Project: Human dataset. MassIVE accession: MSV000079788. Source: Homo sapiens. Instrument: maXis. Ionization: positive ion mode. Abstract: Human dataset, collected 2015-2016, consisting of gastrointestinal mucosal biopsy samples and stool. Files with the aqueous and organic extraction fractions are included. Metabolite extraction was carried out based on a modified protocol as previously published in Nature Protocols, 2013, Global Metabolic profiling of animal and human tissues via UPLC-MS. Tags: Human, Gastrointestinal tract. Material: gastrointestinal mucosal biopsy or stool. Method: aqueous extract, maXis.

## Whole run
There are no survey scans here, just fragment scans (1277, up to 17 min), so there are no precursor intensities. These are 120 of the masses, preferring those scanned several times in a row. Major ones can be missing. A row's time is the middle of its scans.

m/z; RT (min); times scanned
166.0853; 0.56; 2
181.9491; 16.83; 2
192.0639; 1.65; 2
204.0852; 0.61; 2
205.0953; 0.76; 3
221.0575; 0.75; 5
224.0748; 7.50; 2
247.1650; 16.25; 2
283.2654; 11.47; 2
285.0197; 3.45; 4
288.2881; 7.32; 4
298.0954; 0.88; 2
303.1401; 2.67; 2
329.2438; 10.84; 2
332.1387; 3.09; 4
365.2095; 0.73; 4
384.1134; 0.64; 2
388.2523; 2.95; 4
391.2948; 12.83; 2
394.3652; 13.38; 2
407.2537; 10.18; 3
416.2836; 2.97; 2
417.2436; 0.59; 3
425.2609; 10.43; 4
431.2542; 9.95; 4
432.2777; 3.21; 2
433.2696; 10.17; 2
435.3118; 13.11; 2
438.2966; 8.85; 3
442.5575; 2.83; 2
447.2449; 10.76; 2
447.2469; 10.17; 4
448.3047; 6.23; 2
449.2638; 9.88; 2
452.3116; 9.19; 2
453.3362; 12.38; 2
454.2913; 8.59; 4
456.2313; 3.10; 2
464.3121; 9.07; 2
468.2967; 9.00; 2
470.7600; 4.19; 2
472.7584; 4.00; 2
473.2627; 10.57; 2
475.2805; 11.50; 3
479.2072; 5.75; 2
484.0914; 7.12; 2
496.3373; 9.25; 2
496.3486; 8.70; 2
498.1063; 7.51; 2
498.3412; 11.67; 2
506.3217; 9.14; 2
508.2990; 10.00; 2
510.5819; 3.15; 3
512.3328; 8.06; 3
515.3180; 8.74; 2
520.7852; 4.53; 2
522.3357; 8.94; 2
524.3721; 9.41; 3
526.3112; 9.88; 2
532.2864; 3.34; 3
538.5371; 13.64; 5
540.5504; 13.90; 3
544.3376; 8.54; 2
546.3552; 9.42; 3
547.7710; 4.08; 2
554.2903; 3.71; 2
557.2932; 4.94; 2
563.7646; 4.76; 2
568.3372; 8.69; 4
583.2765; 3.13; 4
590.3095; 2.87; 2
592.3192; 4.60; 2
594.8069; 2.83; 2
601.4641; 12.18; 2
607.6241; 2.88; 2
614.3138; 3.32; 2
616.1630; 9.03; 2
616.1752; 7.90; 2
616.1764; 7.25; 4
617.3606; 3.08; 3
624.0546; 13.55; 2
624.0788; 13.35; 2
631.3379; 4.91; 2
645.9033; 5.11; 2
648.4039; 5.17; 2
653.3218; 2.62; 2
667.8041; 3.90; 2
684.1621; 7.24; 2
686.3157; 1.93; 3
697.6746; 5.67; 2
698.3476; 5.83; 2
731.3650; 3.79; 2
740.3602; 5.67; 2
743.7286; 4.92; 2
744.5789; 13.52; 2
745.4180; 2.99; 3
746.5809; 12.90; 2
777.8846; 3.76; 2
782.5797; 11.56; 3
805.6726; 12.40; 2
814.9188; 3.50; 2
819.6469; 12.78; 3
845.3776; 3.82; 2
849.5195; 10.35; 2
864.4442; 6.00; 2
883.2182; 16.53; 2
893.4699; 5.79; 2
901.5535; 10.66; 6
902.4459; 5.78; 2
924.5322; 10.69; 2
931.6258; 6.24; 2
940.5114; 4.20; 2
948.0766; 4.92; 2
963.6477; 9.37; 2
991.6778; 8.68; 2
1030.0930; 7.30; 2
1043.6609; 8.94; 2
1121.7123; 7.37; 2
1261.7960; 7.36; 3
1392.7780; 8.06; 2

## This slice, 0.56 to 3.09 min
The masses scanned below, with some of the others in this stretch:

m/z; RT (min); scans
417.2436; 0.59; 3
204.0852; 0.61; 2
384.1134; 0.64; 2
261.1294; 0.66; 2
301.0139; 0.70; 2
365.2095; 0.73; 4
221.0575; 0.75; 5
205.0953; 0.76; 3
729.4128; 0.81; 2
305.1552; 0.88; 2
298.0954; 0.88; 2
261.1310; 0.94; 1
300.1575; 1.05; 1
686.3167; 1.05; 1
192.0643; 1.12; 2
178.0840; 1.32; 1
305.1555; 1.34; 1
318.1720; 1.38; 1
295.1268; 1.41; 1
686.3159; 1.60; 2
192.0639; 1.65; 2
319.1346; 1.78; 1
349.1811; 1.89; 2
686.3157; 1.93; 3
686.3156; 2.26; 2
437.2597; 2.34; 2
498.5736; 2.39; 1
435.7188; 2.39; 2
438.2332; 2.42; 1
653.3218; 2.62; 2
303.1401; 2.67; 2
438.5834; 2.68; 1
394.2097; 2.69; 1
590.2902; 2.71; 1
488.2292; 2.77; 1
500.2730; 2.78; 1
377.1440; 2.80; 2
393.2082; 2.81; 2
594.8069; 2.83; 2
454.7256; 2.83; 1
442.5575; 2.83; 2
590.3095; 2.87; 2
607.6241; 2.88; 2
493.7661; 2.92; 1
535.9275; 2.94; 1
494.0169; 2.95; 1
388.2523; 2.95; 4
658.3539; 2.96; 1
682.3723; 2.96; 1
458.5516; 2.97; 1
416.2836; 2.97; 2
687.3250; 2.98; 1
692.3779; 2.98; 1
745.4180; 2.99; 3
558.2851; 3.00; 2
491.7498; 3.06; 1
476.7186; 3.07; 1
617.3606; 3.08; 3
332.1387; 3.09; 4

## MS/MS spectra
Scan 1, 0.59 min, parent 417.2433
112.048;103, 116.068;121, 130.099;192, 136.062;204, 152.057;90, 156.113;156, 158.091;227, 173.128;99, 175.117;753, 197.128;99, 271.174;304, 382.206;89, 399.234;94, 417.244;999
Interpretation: Likely formula C17H32N6O6 ([M+H]+, ion C17H33N6O6+).
Annotated peaks:
136.062 C7H8N2O+•
156.113 C7H14N3O+
158.091 C6H12N3O2+
173.128 C8H17N2O2+
175.117 C6H15N4O2+
197.128 C10H17N2O2+
271.174 C12H23N4O3+
382.206 C17H28N5O5+
399.234 C17H31N6O5+
417.244 C17H33N6O6+ precursor

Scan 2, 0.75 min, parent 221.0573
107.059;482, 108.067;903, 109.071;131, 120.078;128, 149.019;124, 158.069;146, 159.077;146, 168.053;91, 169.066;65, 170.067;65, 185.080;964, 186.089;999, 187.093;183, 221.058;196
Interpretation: Likely formula C10H9ClN4 ([M+H]+, ion C10H10ClN4+).
Annotated peaks:
107.059 C6H7N2+
108.067 C6H8N2+•
158.069 C9H8N3+
159.077 C9H9N3+•
185.080 C10H9N4+
186.089 C10H10N4+•
221.058 C10H10ClN4+ precursor
Ranked candidates for C10H9ClN4 [M+H]+:
4-N-(6-chloropyridazin-3-yl)benzene-1,4-diamine, Nc1ccc(Nc2ccc(Cl)nn2)cc1 0.25
4-N-(5-chloropyrimidin-2-yl)benzene-1,4-diamine, Nc1ccc(Nc2ncc(Cl)cn2)cc1 0.04
Nc1ccc(Nc2nccc(Cl)n2)cc1 (in silico) 0.03
not listed 0.68

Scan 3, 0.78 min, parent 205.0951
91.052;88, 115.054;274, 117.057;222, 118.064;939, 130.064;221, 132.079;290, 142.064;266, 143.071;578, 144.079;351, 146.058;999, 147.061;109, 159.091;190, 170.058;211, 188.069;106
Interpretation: [M+H]+ of C11H12N2O2, probably Tryptophan, NC(Cc1c[nH]c2ccccc12)C(=O)O. Class: Indoles and derivatives.
Annotated peaks:
115.054 C9H7+
117.057 C8H7N+•
118.064 C8H8N+ (piece *c1c[nH]c2ccccc12)
130.064 C9H8N+ indolylmethyl (quinolinium)
132.079 C9H10N+ (piece *Cc1c[nH]c2ccccc12)
142.064 C10H8N+
143.071 C10H9N+•
144.079 C10H10N+
146.058 C9H8NO+
159.091 C10H11N2+ tryptophan immonium
170.058 C11H8NO+
188.069 C11H10NO2+
Ranked candidates for C11H12N2O2 [M+H]+:
Tryptophan, NC(Cc1c[nH]c2ccccc12)C(=O)O 0.72
not listed 0.28

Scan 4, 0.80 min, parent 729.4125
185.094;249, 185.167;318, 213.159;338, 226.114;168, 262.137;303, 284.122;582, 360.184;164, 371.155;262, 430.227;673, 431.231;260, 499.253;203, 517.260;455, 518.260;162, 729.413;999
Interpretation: Best ion formula, uncertain: C32H57N8O11+. This scan alone may not settle the call.
Annotated peaks:
213.159 C11H21N2O2+
226.114 C5H16N5O5+
499.253 C25H39O10+
729.413 C32H57N8O11+ precursor
Ranked candidates for C32H56N8O11 [M+H]+:
CC(C)CC(NC(=O)C(N)C(C)C)C(=O)NC(CO)C(=O)N1CCCC1C(=O)NC(C)C(=O)NC(CC(=O)O)C(=O)NC(CCCCN)C(=O)O 0.26
not listed 0.74

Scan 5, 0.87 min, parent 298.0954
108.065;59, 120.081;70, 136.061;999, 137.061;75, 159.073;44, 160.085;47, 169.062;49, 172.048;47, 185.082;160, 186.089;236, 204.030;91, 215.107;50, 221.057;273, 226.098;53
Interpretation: Low-mass fragments fit 108.065 C3H10NO3+. No confident formula. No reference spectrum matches.

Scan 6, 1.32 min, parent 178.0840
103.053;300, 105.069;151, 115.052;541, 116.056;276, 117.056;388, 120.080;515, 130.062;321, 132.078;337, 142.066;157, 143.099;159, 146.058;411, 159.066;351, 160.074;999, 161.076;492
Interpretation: Precursor loses H2O to 160.074, CH4O to 146.058, CH2O2 to 132.078. Low-mass fragments fit 105.069 C8H9+, 103.053 C8H7+. No confident formula. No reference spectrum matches.

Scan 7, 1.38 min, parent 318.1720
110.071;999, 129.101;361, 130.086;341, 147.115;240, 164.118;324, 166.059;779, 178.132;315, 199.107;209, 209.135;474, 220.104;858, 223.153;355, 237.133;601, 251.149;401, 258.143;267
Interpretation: Low-mass fragments fit 130.086 C6H12NO2+. No confident formula. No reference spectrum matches.

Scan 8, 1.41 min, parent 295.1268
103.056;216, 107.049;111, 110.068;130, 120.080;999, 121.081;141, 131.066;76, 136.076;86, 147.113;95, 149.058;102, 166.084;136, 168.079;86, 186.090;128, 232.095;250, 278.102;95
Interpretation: Likely formula C14H18N2O5 ([M+H]+, ion C14H19N2O5+).
Annotated peaks:
107.049 C7H7O+
136.076 C8H10NO+
147.113 C6H15N2O2+
149.058 C9H9O2+
166.084 C9H12NO2+
168.079 C12H10N+
186.090 C12H12NO+
232.095 C13H14NO3+
278.102 C14H16NO5+
Ranked candidates for C14H18N2O5 [M+H]+:
Glutamylphenylalanine, NC(CCC(=O)NC(Cc1ccccc1)C(=O)O)C(=O)O 0.38
Gaburedin A, O=C(O)CCCNC(=O)NC(Cc1ccccc1)C(=O)O 0.03
not listed 0.59

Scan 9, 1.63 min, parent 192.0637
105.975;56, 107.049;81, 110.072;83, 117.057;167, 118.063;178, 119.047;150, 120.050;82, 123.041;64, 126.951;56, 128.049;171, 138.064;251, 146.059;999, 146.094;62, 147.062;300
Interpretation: Likely 5-hydroxyindole-3-acetic acid, O=C(O)Cc1c[nH]c2ccc(O)cc12 or a close isomer (C10H9NO3, [M+H]+). Class: Indoles and derivatives.
Annotated peaks:
107.049 C7H7O+
117.057 C8H7N+•
118.063 C8H8N+
119.047 C8H7O+
128.049 C9H6N+
146.059 C9H8NO+
Ranked candidates for C10H9NO3 [M+H]+:
5-hydroxyindole-3-acetic acid, O=C(O)Cc1c[nH]c2ccc(O)cc12 0.47
not listed 0.53

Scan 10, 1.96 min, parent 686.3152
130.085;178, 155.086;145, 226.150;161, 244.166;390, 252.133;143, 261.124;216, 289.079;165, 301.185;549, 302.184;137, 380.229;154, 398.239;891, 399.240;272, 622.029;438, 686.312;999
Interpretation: Low-mass fragments fit 155.086 C12H11+. No confident formula. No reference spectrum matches.

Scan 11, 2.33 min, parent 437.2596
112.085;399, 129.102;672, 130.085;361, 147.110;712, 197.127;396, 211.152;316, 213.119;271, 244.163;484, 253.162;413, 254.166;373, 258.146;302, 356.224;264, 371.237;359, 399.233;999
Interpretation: No confident formula. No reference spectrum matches.

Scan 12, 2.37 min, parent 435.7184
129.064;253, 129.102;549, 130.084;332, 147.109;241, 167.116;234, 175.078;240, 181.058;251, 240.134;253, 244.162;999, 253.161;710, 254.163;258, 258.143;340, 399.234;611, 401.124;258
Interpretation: No confident formula. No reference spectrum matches.

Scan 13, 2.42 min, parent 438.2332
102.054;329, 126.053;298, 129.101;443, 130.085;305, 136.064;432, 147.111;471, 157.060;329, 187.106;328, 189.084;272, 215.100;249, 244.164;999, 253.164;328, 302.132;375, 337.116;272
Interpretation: Low-mass fragments fit 147.111 C6H15N2O2+, 102.054 C4H8NO2+. No confident formula. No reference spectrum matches.

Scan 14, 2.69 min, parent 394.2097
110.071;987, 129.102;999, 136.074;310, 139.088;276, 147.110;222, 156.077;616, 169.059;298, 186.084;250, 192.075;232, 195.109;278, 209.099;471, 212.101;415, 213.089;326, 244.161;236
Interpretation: No confident formula. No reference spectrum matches.

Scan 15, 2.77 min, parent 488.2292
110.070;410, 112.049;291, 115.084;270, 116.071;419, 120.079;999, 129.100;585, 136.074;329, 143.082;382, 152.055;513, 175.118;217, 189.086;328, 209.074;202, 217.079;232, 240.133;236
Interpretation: Low-mass fragments fit 116.071 C5H10NO2+, 112.049 C4H6N3O+. No confident formula. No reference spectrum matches.

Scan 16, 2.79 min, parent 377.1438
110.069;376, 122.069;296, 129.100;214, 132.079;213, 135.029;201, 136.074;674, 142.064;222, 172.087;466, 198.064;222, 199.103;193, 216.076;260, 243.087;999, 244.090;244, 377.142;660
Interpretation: [M+H]+ of C17H20N4O6; best candidate, uncertain: Riboflavin, Cc1cc2nc3c(=O)[nH]c(=O)nc-3n(CC(O)C(O)C(O)CO)c2cc1C. Class: Pteridines and derivatives.
Annotated peaks:
132.079 C9H10N+
136.074 C8H10NO+
142.064 C10H8N+
172.087 C10H10N3+
198.064 C11H8N3O+
216.076 C11H10N3O2+
377.142 C17H21N4O6+ precursor
Ranked candidates for C17H20N4O6 [M+H]+:
Riboflavin, Cc1cc2nc3c(=O)[nH]c(=O)nc-3n(CC(O)C(O)C(O)CO)c2cc1C 0.58
Cc1ccc2c(nc3c(=O)[nH]c(=O)nc-3n2CC(O)C(O)C(O)CO)c1C 0.10
not listed 0.32

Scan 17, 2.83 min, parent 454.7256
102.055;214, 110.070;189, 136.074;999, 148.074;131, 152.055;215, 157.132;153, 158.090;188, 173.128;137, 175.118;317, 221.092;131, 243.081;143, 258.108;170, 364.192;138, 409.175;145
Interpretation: Low-mass fragments fit 102.055 C4H8NO2+. No confident formula. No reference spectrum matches.

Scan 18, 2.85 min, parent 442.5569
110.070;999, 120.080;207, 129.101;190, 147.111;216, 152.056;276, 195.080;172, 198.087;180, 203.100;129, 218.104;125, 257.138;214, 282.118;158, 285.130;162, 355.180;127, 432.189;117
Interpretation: Low-mass fragments fit 147.111 C6H15N2O2+. No confident formula. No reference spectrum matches.

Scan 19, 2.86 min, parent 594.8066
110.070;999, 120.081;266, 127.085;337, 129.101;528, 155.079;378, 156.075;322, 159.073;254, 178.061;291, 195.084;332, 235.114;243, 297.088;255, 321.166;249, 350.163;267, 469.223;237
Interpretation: No confident formula. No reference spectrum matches.

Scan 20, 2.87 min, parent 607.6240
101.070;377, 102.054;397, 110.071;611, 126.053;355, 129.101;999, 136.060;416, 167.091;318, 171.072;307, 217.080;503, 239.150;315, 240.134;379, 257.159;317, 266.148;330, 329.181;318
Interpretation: Low-mass fragments fit 102.054 C4H8NO2+, 101.070 C4H9N2O+. No confident formula. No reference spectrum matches.

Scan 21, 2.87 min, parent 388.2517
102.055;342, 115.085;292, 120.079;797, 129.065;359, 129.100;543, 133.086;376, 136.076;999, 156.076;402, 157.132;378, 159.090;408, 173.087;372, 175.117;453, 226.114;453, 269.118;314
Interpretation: Best ion formula, uncertain: C16H38NO9+. This scan alone may not settle the call.

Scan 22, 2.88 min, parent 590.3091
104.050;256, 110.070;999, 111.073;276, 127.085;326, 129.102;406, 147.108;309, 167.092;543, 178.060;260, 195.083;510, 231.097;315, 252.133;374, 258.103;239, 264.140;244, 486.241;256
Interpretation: Low-mass fragments fit 104.050 C7H6N+. No confident formula. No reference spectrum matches.

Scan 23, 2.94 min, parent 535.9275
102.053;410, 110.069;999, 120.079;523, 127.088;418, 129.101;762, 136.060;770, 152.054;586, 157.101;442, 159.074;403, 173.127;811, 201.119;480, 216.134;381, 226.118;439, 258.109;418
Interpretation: Low-mass fragments fit 157.101 C12H13+, 102.053 C4H8NO2+. No confident formula. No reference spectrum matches.

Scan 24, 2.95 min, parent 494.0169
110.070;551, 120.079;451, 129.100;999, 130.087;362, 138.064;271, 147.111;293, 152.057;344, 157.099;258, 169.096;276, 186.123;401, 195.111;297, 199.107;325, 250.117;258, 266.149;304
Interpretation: No confident formula. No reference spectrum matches.

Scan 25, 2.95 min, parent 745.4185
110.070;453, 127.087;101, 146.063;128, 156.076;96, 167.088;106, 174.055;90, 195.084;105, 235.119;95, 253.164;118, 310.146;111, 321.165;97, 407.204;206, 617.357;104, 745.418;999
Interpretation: Low-mass fragments fit 127.087 C6H11N2O+. No confident formula. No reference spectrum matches.

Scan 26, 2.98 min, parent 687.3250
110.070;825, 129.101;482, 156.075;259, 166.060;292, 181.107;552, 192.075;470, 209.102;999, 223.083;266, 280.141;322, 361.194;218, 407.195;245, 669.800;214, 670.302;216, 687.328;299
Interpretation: Candidate ion formulas, none certain: C27H51N4O16+ 0.18. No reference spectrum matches.

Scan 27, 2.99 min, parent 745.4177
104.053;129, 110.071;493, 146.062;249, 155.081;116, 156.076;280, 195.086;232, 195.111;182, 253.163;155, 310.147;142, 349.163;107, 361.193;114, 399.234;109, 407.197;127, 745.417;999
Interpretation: No confident formula. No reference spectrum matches.

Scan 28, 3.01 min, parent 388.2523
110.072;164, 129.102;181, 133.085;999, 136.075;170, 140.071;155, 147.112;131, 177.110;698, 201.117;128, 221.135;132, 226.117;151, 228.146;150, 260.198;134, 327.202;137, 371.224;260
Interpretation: [M+NH4]+ of C16H34O9, probably Octaethylene glycol, OCCOCCOCCOCCOCCOCCOCCOCCO.
Annotated peaks:
133.085 C6H13O3+ (piece *CCOCCOCCO)
177.110 C8H17O4+ (piece *CCOCCOCCOCCO)
371.224 C16H35O9+
Ranked candidates for C16H34O9 [M+NH4]+:
Octaethylene glycol, OCCOCCOCCOCCOCCOCCOCCOCCO 0.81
not listed 0.19

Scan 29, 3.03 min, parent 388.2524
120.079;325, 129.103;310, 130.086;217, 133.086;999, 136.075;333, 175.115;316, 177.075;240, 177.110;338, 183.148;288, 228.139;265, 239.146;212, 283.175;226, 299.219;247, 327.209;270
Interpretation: Best ion formula, uncertain: C16H38NO9+.

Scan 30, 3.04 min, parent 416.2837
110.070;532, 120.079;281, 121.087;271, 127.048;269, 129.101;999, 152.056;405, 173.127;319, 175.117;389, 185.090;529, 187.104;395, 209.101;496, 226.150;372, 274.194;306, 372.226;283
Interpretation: No confident formula. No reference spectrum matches.

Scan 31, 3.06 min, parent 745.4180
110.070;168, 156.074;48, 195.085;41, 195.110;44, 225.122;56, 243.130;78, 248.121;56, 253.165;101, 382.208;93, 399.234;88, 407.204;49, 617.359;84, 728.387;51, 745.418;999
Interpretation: Precursor loses NH3 to 728.387. No confident formula. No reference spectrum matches.

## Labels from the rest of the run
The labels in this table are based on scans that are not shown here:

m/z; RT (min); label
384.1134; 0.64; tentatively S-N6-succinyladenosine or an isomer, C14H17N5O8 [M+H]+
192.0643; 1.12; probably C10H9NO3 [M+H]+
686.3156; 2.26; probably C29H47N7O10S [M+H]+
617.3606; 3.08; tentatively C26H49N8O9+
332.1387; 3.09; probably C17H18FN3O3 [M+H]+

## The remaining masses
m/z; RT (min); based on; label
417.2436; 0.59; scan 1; probably C17H32N6O6 [M+H]+
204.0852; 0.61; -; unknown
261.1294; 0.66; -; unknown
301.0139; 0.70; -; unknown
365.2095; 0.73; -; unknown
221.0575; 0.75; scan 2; probably C10H9ClN4 [M+H]+
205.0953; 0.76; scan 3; likely Tryptophan, C11H12N2O2 [M+H]+
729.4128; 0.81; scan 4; tentatively C32H57N8O11+
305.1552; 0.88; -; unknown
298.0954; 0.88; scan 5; unknown
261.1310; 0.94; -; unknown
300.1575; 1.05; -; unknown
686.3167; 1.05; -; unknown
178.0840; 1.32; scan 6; unknown
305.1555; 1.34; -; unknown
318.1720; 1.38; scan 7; unknown
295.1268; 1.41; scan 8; probably C14H18N2O5 [M+H]+
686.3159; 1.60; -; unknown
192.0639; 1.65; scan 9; likely 5-hydroxyindole-3-acetic acid or an isomer, C10H9NO3 [M+H]+
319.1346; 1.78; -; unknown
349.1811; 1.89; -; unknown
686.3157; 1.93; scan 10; unknown
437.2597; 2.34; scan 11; unknown
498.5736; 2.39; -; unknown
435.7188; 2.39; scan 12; unknown
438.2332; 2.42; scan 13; unknown
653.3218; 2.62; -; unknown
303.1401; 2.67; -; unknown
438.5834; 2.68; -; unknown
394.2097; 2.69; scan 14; unknown
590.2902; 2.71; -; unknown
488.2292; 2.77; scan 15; unknown
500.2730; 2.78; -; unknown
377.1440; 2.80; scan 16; tentatively Riboflavin, C17H20N4O6 [M+H]+
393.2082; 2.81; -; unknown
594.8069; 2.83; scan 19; unknown
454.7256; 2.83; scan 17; unknown
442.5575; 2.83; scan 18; unknown
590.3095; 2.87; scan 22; unknown
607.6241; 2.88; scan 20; unknown
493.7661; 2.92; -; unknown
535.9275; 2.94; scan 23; unknown
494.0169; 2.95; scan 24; unknown
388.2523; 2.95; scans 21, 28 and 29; likely Octaethylene glycol, C16H34O9 [M+NH4]+, usually a lab contaminant
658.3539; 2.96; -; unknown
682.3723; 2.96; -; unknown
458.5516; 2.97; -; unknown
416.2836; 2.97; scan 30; unknown
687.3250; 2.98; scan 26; unknown
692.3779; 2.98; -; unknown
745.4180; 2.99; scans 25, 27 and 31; unknown
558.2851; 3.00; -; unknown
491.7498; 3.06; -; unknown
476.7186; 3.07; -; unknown